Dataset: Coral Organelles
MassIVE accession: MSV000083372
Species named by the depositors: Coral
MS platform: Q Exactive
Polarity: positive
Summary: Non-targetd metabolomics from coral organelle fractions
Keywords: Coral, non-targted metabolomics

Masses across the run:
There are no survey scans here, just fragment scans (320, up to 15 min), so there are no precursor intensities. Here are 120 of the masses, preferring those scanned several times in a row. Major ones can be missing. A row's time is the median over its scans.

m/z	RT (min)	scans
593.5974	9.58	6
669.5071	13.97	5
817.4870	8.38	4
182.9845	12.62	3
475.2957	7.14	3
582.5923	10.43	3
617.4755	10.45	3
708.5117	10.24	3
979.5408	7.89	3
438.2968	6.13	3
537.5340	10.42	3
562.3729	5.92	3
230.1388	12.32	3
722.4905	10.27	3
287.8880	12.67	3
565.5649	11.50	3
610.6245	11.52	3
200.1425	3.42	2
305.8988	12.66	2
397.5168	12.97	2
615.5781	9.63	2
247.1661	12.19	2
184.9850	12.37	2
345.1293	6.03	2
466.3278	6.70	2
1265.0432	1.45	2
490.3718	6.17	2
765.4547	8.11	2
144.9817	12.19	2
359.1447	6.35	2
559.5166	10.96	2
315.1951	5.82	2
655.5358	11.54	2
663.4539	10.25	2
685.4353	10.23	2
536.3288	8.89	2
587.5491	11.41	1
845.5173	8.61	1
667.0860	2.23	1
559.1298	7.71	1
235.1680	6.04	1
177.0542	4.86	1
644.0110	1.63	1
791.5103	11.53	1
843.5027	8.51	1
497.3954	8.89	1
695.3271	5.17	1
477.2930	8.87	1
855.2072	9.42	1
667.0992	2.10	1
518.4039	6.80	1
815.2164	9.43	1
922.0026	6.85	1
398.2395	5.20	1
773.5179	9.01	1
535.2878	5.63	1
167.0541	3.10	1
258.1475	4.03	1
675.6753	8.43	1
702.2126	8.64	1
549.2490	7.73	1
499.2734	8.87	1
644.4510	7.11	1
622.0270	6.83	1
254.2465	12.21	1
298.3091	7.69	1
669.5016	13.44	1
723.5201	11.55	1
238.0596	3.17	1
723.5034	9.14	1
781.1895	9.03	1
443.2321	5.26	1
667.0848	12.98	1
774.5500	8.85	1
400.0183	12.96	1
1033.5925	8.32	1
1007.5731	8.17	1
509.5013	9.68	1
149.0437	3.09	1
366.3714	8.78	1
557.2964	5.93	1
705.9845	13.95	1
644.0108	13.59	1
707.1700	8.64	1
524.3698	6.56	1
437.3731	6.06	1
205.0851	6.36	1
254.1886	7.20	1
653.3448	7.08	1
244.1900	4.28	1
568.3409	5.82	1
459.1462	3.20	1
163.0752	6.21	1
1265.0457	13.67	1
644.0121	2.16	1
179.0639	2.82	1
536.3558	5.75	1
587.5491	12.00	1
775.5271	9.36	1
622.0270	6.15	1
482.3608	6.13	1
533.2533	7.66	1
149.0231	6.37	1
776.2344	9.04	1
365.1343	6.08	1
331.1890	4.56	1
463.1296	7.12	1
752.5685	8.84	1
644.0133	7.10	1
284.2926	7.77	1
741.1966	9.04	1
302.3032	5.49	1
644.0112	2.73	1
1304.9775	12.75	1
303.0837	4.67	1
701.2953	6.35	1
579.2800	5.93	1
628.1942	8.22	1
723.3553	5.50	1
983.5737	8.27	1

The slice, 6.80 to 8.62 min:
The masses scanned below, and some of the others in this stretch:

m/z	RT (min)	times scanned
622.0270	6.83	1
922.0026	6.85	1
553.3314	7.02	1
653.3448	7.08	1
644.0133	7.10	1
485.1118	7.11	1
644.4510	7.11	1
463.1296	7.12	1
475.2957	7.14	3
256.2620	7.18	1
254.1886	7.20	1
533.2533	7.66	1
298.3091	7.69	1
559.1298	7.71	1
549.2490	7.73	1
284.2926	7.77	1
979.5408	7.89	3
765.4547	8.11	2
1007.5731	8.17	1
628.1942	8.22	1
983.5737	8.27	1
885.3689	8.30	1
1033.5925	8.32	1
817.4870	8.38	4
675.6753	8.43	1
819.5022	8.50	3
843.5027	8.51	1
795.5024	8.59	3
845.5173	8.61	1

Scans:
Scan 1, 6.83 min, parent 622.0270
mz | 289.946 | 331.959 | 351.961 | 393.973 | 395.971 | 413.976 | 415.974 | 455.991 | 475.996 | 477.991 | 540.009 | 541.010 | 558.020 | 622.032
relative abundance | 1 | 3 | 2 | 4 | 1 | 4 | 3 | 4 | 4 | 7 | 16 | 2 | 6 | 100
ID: Ranked ion formulas (unconfirmed): C15H22NNaO22P+, score 0.10. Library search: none.

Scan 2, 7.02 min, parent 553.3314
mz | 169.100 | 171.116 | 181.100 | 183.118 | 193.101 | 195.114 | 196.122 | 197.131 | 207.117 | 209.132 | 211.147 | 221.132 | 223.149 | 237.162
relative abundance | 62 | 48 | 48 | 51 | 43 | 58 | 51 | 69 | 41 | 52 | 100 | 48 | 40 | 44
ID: Formula: undetermined. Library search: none.

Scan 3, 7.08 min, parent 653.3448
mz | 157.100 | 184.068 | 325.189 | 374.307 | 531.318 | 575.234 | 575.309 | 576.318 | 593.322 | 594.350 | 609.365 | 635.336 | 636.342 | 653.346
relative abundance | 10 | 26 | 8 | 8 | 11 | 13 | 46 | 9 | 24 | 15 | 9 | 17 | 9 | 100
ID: Ion formula probably C36H49N2O9+.

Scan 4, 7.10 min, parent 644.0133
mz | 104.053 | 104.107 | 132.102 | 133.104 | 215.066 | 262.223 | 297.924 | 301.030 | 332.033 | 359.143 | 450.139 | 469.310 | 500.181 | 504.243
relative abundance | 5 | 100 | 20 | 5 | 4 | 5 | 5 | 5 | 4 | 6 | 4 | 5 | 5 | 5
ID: By mass alone: 132.102 C6H14NO2+, 104.107 C5H14NO+. Often a marker: 104.107 (choline); isomers are possible. Formula: undetermined. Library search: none.

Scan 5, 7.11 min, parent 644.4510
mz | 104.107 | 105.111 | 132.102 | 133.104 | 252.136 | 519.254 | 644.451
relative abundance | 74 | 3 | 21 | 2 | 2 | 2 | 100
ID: [M+H]+ of C38H61NO7; probably CCC=CCC=CCC=CCC=CCC=CCC=CCC=CCCCCCC(=O)OCC(O)COC(OCC[N+](C)(C)C)C(=O)[O-] or a near isomer. (p = 0.74).
Assigned peaks: 644.451 C38H62NO7+ (precursor); 132.102 C6H14NO2+; 104.107 C5H14NO+

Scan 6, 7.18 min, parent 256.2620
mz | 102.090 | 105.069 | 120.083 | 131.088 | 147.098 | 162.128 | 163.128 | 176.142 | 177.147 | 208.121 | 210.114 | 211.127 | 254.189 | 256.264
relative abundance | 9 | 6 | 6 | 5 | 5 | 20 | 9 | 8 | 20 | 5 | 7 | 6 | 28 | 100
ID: Formula: undetermined. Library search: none.

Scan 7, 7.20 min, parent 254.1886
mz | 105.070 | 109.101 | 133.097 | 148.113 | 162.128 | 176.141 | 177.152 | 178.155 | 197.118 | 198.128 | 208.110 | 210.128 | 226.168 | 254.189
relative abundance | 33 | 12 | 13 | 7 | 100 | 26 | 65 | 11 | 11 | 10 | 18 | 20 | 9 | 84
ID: Neutral losses: C6H6 to 176.141. By mass alone: 162.128 C11H16N+, 109.101 C8H13+, 105.070 C8H9+. Formula: undetermined. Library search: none.

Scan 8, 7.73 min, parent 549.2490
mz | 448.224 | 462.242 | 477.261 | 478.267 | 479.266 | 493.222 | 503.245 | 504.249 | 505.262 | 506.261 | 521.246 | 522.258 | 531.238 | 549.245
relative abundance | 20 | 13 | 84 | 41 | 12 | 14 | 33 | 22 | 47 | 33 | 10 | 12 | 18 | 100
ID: Neutral losses: H2O to 531.238, CH2O2 to 503.245. Formula: undetermined. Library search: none.

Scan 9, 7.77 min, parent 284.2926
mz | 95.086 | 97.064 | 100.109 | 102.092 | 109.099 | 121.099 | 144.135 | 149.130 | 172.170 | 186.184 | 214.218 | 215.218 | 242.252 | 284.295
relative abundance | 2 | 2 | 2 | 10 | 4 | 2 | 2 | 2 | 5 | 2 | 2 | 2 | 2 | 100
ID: Formula: undetermined. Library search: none.

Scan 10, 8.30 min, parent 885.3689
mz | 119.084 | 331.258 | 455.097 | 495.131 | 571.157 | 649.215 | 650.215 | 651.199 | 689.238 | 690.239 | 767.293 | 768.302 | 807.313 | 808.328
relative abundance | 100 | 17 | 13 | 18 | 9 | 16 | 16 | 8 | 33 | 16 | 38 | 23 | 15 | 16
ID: Ion formula probably C53H59O8P2+.

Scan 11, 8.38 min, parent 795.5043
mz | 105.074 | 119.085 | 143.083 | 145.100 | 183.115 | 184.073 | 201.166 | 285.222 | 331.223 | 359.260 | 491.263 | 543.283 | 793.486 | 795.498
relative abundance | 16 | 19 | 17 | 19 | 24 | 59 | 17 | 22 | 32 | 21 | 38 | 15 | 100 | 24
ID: Formula: undetermined. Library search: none.

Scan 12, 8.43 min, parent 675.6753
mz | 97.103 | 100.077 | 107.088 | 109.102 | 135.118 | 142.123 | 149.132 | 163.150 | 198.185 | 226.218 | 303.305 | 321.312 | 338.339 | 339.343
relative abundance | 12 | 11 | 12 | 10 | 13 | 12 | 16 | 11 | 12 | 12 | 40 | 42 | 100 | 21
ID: The ion at 338.339 would be the monomer if this is a proton-bound dimer. By mass alone: 149.132 C11H17+, 142.123 C8H16NO+, 109.102 C8H13+. Formula: undetermined. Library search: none.

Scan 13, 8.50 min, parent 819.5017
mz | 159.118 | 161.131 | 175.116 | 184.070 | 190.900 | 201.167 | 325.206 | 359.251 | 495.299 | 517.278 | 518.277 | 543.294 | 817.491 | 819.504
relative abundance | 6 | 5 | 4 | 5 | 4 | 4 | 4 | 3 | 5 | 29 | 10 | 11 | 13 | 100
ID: Ion formula probably C47H72NaO10+.

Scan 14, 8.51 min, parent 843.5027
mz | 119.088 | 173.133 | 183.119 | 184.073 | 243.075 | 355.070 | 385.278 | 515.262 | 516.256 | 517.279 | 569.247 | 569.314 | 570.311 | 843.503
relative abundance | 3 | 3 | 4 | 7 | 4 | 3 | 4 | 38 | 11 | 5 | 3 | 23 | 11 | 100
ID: By mass alone: 173.133 C13H17+. Formula: undetermined. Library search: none.

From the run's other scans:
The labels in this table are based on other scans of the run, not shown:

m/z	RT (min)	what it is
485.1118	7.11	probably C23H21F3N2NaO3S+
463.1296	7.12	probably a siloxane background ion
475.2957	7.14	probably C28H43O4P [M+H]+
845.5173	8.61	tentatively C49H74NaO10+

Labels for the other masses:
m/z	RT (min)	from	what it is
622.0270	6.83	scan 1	unknown
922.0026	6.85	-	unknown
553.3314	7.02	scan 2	unknown
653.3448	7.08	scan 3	tentatively C36H49N2O9+
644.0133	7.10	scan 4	unknown
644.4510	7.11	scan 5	likely CCC=CCC=CCC=CCC=CCC=CCC=CCC=CCCCCCC(=O)OCC(O)COC(OCC[N+](C)(C)C)C(=O)[O-] or an isomer, C38H61NO7 [M+H]+
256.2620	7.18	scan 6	unknown
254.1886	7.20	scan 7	unknown
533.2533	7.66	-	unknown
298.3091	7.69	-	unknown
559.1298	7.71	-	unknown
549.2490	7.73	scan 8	unknown
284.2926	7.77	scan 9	unknown
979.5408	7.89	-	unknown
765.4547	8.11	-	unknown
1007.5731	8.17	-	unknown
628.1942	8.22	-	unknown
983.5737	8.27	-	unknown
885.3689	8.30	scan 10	tentatively C53H59O8P2+
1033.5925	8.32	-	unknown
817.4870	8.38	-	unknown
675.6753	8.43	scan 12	unknown
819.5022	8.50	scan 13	tentatively C47H72NaO10+
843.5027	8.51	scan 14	unknown
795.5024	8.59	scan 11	unknown